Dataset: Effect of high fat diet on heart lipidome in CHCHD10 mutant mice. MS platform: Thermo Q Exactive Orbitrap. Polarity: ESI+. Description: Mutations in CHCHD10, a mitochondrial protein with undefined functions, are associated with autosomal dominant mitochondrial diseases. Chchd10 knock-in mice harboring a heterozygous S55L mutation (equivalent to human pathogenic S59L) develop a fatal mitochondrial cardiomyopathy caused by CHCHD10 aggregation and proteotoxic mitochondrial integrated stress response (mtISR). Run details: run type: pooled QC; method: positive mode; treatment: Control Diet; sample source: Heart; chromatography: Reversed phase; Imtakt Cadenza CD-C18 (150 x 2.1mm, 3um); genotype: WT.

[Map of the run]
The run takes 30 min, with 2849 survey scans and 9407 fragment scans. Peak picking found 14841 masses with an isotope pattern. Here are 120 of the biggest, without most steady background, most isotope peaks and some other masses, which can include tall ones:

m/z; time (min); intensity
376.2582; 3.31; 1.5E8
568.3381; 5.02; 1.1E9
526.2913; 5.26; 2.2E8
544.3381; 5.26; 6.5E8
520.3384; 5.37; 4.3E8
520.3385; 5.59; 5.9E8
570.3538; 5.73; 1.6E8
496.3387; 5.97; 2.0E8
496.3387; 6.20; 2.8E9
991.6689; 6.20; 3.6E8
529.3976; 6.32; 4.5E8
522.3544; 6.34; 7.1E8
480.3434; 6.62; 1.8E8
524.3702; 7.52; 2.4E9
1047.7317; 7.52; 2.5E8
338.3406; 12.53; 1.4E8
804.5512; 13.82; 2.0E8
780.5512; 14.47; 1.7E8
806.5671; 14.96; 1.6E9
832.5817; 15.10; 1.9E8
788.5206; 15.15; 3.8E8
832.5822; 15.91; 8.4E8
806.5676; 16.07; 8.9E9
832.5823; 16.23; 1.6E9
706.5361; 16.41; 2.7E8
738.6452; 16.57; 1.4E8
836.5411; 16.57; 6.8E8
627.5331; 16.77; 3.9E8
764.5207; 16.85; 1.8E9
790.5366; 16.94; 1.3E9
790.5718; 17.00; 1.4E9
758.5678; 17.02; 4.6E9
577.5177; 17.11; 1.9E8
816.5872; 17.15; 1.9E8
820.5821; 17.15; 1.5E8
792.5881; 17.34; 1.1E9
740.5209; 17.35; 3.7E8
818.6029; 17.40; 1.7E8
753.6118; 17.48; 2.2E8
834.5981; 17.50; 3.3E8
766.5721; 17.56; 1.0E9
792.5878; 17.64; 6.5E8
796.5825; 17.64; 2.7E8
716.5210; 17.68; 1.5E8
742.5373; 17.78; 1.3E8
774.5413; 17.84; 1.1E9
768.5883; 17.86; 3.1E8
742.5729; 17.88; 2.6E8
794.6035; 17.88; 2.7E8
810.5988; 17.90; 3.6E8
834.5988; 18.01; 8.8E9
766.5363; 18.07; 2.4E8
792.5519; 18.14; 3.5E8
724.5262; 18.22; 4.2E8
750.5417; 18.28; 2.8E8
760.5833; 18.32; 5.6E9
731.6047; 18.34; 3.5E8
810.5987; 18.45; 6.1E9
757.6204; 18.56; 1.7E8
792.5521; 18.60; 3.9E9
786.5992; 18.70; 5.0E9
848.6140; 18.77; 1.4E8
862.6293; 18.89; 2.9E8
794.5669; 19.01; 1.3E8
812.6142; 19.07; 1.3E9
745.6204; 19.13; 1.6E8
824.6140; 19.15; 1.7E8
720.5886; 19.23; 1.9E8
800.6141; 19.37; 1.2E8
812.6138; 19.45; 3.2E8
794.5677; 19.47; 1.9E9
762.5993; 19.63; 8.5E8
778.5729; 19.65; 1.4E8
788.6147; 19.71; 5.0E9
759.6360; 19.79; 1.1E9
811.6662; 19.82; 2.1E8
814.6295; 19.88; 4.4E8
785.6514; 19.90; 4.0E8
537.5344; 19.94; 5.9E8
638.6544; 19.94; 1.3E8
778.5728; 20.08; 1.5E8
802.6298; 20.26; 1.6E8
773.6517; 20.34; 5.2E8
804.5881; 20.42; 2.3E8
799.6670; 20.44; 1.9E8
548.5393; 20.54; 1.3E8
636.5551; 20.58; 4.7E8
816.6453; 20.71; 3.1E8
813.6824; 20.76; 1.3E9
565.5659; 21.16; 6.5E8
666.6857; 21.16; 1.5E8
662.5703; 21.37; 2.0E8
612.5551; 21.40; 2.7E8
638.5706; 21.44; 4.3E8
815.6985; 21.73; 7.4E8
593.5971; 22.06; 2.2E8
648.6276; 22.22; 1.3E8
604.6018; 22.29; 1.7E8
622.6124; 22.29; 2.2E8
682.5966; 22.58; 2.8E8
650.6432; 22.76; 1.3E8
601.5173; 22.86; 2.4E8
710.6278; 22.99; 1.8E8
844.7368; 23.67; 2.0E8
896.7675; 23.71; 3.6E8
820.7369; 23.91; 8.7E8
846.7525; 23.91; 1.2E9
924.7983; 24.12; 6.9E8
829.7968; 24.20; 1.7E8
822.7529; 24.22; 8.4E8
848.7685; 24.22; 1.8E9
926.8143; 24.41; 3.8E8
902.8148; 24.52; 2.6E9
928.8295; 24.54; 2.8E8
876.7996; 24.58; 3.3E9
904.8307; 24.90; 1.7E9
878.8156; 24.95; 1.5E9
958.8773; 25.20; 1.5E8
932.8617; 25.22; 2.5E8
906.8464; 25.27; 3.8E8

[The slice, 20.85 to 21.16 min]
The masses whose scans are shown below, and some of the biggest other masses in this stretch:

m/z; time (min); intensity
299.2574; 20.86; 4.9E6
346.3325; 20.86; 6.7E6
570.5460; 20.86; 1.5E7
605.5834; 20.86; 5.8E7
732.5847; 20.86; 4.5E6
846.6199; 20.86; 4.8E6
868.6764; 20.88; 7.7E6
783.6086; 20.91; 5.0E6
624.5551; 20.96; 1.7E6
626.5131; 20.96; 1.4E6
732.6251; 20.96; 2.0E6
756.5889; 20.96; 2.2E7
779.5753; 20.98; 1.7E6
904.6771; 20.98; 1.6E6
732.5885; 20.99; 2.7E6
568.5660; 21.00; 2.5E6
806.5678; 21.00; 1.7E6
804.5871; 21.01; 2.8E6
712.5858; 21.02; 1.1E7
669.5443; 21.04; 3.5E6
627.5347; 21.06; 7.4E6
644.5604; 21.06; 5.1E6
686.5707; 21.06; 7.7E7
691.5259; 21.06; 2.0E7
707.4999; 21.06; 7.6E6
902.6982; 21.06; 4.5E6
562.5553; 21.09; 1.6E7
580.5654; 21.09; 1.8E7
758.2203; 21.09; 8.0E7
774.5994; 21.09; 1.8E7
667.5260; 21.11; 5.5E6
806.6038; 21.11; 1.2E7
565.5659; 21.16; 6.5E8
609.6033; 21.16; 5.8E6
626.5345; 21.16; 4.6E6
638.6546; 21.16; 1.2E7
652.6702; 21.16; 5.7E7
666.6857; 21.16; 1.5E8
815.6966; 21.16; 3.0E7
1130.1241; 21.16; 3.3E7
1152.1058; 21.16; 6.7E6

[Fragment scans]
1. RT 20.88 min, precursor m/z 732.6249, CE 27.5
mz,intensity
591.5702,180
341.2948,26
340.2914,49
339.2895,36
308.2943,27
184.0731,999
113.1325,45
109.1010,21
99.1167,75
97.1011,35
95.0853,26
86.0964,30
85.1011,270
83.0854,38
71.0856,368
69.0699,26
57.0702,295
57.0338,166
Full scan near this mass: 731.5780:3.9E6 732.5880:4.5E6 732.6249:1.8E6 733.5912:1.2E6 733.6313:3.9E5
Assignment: Ranked ion formulas (unconfirmed): C42H87NO6P+, score 0.62. If C42H87NO6P+: fragments: 591.5702 C39H75O3+, 113.1325 C8H17+, 99.1167 C7H15+, 85.1011 C6H13+, 71.0856 C5H11+, 57.0702 C4H9+, 57.0338 C3H5O+. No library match. The spectrum may be mixed.

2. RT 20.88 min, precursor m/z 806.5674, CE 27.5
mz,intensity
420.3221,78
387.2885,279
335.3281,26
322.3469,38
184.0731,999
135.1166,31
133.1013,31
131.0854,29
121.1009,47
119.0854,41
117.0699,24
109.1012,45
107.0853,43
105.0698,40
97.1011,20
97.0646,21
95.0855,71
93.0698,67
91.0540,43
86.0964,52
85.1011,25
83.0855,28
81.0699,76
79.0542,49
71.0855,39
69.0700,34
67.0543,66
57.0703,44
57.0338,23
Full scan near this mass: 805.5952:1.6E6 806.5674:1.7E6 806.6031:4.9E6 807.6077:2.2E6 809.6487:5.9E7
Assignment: Likely the lipid PC 38:6 (C46H80NO8P, [M+H]+). Confidence 0.83. The spectrum may be mixed.
Fragment ions: 420.3221: C22H47NO4P+; 387.2885: C25H39O3+; 121.1009: C9H13+; 119.0854: C9H11+; 109.1012: C8H13+; 107.0853: C8H11+; 105.0698: C8H9+; 95.0855: C7H11+; 93.0698: C7H9+; 91.0540: C7H7+; 86.0964: C5H12N+; 81.0699: C6H9+; 79.0542: C6H7+; 67.0543: C5H7+; 57.0703: C4H9+

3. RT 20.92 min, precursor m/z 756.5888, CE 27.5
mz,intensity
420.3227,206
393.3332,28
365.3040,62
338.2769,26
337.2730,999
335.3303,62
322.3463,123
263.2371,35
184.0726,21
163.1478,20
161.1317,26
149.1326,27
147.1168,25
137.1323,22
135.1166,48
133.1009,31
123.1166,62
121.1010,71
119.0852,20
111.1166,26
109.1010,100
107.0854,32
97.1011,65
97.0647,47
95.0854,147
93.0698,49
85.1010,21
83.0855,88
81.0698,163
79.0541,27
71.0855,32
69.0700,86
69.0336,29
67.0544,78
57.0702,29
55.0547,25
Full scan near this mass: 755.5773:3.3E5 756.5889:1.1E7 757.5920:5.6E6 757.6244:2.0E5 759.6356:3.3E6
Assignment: Ion formula C43H83NO7P+; adduct and structure open. Confidence 0.99.
Fragment ions: 420.3227: C22H47NO4P+; 365.3040: C23H41O3+; 337.2730: C21H37O3+; 335.3303: C23H43O+; 322.3463: C22H44N+; 135.1166: C10H15+; 123.1166: C9H15+; 121.1010: C9H13+; 109.1010: C8H13+; 97.1011: C7H13+; 97.0647: C6H9O+; 95.0854: C7H11+; 93.0698: C7H9+; 83.0855: C6H11+; 81.0698: C6H9+; 69.0700: C5H9+; 67.0544: C5H7+

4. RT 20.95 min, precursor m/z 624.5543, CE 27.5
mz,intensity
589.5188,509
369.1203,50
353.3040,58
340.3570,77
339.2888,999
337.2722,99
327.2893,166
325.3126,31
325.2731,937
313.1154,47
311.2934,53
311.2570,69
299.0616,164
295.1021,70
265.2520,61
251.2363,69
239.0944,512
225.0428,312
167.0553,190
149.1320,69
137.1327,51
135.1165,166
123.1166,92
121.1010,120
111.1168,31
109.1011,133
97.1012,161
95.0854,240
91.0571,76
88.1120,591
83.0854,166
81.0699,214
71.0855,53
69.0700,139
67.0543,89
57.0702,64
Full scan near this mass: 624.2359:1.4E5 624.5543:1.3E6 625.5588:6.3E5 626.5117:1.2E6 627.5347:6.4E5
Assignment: Ion formula C38H74NO5+; adduct and structure open. Confidence 0.99. Class: Glycerolipids.
Fragment ions: 589.5188: C38H69O4+ (loss of H2O + NH3); 353.3040: C22H41O3+; 340.3570: C22H46NO+; 339.2888: C21H39O3+; 337.2722: C21H37O3+; 327.2893: C20H39O3+; 325.2731: C20H37O3+; 311.2934: C20H39O2+; 311.2570: C19H35O3+; 265.2520: C18H33O+; 251.2363: C17H31O+; 149.1320: C11H17+; 137.1327: C10H17+; 135.1165: C10H15+; 123.1166: C9H15+; 121.1010: C9H13+; 109.1011: C8H13+; 97.1012: C7H13+; 95.0854: C7H11+; 83.0854: C6H11+; 81.0699: C6H9+; 71.0855: C5H11+; 69.0700: C5H9+; 67.0543: C5H7+; 57.0702: C4H9+

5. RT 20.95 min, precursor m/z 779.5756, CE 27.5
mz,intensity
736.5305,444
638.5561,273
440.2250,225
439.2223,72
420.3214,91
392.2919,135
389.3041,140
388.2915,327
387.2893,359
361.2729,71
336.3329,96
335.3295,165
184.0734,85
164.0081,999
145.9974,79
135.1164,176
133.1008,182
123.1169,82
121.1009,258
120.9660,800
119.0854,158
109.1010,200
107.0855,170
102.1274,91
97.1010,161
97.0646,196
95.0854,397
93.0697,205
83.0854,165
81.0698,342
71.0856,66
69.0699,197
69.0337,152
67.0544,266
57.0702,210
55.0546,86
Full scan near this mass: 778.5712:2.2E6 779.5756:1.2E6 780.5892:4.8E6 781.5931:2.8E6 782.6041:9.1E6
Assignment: Losses from the precursor: C2H8NO4P to 638.5561. By mass alone: 135.1164 C10H15+, 133.1008 C10H13+, 123.1169 C9H15+, 121.1009 C9H13+, 119.0854 C9H11+, 109.1010 C8H13+, 107.0855 C8H11+, 102.1274 C6H16N+, 97.1010 C7H13+, 97.0646 C6H9O+, 95.0854 C7H11+, 93.0697 C7H9+, 83.0854 C6H11+, 81.0698 C6H9+, 71.0856 C5H11+, 69.0699 C5H9+, 69.0337 C4H5O+, 67.0544 C5H7+, 57.0702 C4H9+, 55.0546 C4H7+. No confident formula. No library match.

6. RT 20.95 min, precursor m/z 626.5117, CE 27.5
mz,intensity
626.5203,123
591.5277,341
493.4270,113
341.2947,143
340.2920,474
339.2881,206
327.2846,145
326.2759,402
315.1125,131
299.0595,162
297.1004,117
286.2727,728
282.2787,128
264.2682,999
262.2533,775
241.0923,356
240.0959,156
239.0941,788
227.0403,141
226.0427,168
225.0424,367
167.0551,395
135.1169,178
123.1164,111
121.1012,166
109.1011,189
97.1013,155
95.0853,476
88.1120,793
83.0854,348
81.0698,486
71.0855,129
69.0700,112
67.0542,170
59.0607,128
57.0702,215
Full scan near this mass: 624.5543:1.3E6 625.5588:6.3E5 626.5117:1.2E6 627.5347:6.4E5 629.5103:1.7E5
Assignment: By mass alone: 135.1169 C10H15+, 123.1164 C9H15+, 121.1012 C9H13+, 109.1011 C8H13+, 97.1013 C7H13+, 95.0853 C7H11+, 88.1120 C5H14N+, 83.0854 C6H11+, 81.0698 C6H9+, 71.0855 C5H11+, 69.0700 C5H9+, 67.0542 C5H7+, 59.0607 C2H7N2+, 57.0702 C4H9+. No confident formula. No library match.

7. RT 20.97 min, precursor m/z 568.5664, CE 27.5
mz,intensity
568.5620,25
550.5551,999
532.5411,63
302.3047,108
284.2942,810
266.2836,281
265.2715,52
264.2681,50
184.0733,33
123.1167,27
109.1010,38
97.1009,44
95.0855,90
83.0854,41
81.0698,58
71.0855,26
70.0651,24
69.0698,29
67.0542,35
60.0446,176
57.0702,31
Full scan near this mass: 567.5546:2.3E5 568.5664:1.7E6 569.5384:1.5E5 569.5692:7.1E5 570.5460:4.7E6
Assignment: C36H73NO3, seen as [M+H]+: Cer 36:0;O2.
Fragment ions: 568.5620: C36H74NO3+ precursor; 550.5551: C36H72NO2+ (loss of H2O); 302.3047: C18H40NO2+; 284.2942: C18H38NO+; 266.2836: C18H36N+; 123.1167: C9H15+; 109.1010: C8H13+; 97.1009: C7H13+; 95.0855: C7H11+

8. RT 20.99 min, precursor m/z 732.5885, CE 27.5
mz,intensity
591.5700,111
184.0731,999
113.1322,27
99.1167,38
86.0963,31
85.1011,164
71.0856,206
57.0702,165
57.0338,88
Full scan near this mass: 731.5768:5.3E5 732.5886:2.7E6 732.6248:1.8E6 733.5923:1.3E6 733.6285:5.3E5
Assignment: Ion formula C41H83NO7P+; adduct and structure open. Confidence 0.93.
Fragment ions: 591.5700: C39H75O3+; 85.1011: C6H13+; 71.0856: C5H11+; 57.0702: C4H9+; 57.0338: C3H5O+

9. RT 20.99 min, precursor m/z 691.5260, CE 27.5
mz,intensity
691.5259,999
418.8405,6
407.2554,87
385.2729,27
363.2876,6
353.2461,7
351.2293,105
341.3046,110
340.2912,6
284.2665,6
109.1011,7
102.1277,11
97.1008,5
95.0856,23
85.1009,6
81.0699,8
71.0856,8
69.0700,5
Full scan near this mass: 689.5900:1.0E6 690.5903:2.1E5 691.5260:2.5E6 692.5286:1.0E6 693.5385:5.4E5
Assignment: Tentative composition C43H72NaO5+.
Fragment ions: 691.5259: C43H72NaO5+ precursor; 407.2554: C25H36NaO3+; 385.2729: C25H37O3+; 353.2461: C24H33O2+; 351.2293: C22H32NaO2+; 341.3046: C21H41O3+; 109.1011: C8H13+; 97.1008: C7H13+; 95.0856: C7H11+; 85.1009: C6H13+; 81.0699: C6H9+; 71.0856: C5H11+; 69.0700: C5H9+

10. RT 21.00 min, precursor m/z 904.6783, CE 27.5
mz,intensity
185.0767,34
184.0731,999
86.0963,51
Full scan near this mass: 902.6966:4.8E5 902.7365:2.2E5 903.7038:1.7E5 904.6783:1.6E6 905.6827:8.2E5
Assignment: Ion formula C53H95NO8P+; adduct and structure open. Confidence 0.97.
Fragment ions: 86.0963: C5H12N+

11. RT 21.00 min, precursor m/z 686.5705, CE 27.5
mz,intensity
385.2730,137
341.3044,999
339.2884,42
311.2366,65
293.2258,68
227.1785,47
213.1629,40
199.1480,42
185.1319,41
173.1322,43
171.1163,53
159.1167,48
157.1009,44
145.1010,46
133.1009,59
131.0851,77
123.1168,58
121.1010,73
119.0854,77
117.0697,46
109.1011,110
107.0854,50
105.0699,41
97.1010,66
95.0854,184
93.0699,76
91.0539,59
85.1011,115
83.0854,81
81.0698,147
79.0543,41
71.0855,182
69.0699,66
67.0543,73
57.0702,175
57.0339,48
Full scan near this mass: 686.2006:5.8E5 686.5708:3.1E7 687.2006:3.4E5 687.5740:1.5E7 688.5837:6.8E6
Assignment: Appears at about the same time as scan 9, and the two masses fit one molecule, C43H72O5, as [M+Na]+ there and [M+NH4]+ here. Level 3: DG 18:0_22:6 | C43H72O5 | [M+NH4]+. Double-bond positions are not determined.
Fragment ions: 385.2730: C25H37O3+; 341.3044: C21H41O3+; 339.2884: C21H39O3+; 311.2366: C22H31O+; 293.2258: C22H29+; 227.1785: C17H23+; 213.1629: C16H21+; 199.1480: C15H19+; 185.1319: C14H17+; 173.1322: C13H17+; 171.1163: C13H15+; 159.1167: C12H15+; 157.1009: C12H13+; 145.1010: C11H13+; 133.1009: C10H13+; 131.0851: C10H11+; 123.1168: C9H15+; 121.1010: C9H13+; 119.0854: C9H11+; 117.0697: C9H9+; 109.1011: C8H13+; 107.0854: C8H11+; 105.0699: C8H9+; 97.1010: C7H13+; 95.0854: C7H11+; 93.0699: C7H9+; 91.0539: C7H7+; 85.1011: C6H13+; 83.0854: C6H11+; 81.0698: C6H9+; 79.0543: C6H7+; 71.0855: C5H11+; 69.0699: C5H9+; 67.0543: C5H7+; 57.0702: C4H9+; 57.0339: C3H5O+

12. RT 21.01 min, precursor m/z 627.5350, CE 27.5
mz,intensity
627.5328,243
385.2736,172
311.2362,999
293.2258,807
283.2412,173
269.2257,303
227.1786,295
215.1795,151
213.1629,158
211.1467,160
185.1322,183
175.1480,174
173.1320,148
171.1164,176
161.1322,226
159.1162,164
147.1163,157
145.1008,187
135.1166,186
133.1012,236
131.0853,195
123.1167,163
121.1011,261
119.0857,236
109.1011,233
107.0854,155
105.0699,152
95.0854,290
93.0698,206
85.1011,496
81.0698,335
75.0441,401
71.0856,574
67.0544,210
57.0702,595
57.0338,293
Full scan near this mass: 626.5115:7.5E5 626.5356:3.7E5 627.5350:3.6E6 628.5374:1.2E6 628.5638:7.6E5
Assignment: Ion formula C41H71O4+; adduct and structure open. Confidence 0.94.
Fragment ions: 627.5328: C41H71O4+ precursor; 385.2736: C25H37O3+; 311.2362: C22H31O+; 293.2258: C22H29+; 283.2412: C21H31+; 269.2257: C20H29+; 227.1786: C17H23+; 215.1795: C16H23+; 213.1629: C16H21+; 185.1322: C14H17+; 175.1480: C13H19+; 173.1320: C13H17+; 171.1164: C13H15+; 161.1322: C12H17+; 159.1162: C12H15+; 147.1163: C11H15+; 145.1008: C11H13+; 135.1166: C10H15+; 133.1012: C10H13+; 131.0853: C10H11+; 123.1167: C9H15+; 121.1011: C9H13+; 119.0857: C9H11+; 109.1011: C8H13+; 107.0854: C8H11+; 105.0699: C8H9+; 95.0854: C7H11+; 93.0698: C7H9+; 85.1011: C6H13+; 81.0698: C6H9+; 75.0441: C3H7O2+; 71.0856: C5H11+; 67.0544: C5H7+; 57.0702: C4H9+; 57.0338: C3H5O+

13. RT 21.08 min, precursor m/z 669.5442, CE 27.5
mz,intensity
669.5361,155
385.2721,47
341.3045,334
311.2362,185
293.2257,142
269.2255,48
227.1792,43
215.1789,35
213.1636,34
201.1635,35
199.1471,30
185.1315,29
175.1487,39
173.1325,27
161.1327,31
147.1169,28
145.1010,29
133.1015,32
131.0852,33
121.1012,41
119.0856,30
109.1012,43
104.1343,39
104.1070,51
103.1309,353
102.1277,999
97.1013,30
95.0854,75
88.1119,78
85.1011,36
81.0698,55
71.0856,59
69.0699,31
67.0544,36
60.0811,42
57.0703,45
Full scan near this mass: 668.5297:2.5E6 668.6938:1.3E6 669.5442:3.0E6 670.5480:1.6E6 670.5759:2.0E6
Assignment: Comes out with scan 11, and together they fit one molecule, C43H72O5, as [M+NH4]+ there and [M+H]+ here. The ion is then C43H73O5+.

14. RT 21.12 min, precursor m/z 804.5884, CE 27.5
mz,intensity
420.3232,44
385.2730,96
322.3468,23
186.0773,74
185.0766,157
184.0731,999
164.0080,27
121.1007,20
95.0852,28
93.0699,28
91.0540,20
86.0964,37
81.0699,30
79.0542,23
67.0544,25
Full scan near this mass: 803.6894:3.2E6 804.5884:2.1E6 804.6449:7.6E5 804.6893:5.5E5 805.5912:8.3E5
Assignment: Tentative composition C45H84NNaO7P+. Another ion of the same compound would help confirm this. Confidence 0.81.
Fragment ions: 385.2730: C25H37O3+

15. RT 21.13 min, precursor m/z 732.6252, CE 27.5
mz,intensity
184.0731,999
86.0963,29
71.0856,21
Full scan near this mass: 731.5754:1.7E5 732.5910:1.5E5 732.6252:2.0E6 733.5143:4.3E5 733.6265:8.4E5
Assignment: Ranked ion formulas (unconfirmed): C42H87NO6P+, score 0.86. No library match.

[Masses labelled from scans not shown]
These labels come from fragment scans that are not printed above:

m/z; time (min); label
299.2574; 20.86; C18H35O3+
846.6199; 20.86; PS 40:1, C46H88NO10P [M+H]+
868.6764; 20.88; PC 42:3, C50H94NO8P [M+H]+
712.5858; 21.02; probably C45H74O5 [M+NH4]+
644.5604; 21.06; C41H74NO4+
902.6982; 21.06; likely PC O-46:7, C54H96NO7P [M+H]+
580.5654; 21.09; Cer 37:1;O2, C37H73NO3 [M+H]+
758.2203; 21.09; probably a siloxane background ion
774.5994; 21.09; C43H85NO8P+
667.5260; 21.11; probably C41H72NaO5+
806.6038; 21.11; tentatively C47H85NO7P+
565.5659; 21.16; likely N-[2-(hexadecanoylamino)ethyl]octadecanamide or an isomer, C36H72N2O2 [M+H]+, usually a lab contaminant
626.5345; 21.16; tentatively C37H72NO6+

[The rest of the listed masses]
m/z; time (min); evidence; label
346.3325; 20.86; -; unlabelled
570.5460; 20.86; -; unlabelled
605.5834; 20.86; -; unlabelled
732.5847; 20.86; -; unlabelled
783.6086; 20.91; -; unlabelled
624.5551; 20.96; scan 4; C38H74NO5+
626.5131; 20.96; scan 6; unlabelled
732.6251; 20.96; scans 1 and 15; unlabelled
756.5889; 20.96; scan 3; C43H83NO7P+
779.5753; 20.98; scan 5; unlabelled
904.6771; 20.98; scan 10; C53H95NO8P+
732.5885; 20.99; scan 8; C41H83NO7P+
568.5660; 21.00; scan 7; putatively Cer 36:0;O2, C36H73NO3 [M+H]+
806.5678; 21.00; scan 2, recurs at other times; likely PC 38:6, C46H80NO8P [M+H]+ (the spectrum may be mixed) (perhaps background, or a peak's tail)
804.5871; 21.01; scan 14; tentatively C45H84NNaO7P+
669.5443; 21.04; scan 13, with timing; probably [M+H]+ of the molecule that gives 686.5707 (DG 18:0_22:6)
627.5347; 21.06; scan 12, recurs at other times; C41H71O4+ (perhaps background, or a peak's tail)
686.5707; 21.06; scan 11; DG 18:0_22:6, C43H72O5 [M+NH4]+
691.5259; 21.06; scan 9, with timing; probably [M+Na]+ of the molecule that gives 686.5707 (DG 18:0_22:6)
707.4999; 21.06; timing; probably [M+K]+ of the molecule that gives 686.5707 (DG 18:0_22:6)
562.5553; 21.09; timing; probably [M+H-H2O]+ of the molecule that gives 580.5654 (Cer 37:1;O2)
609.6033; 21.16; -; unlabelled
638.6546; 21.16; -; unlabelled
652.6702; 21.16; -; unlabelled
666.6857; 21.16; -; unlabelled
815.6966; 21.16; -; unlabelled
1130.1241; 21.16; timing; probably [2M+H]+ of the molecule that gives 565.5659 (likely N-[2-(hexadecanoylamino)ethyl]octadecanamide or an isomer), usually a lab contaminant
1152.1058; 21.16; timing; probably [2M+Na]+ of the molecule that gives 565.5659 (likely N-[2-(hexadecanoylamino)ethyl]octadecanamide or an isomer), usually a lab contaminant

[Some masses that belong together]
- At 21.06 min, 4 masses probably come from one molecule, DG 18:0_22:6 (C43H72O5): 686.5707 [M+NH4]+, 669.5443 [M+H]+, 691.5259 [M+Na]+ and 707.4999 [M+K]+.
- At 21.09 min, 2 masses probably come from one molecule, Cer 37:1;O2 (C37H73NO3): 580.5654 [M+H]+ and 562.5553 [M+H-H2O]+.
- At 21.16 min, 3 masses probably come from one molecule, likely N-[2-(hexadecanoylamino)ethyl]octadecanamide or an isomer (C36H72N2O2), usually a lab contaminant: 565.5659 [M+H]+, 1130.1241 [2M+H]+ and 1152.1058 [2M+Na]+.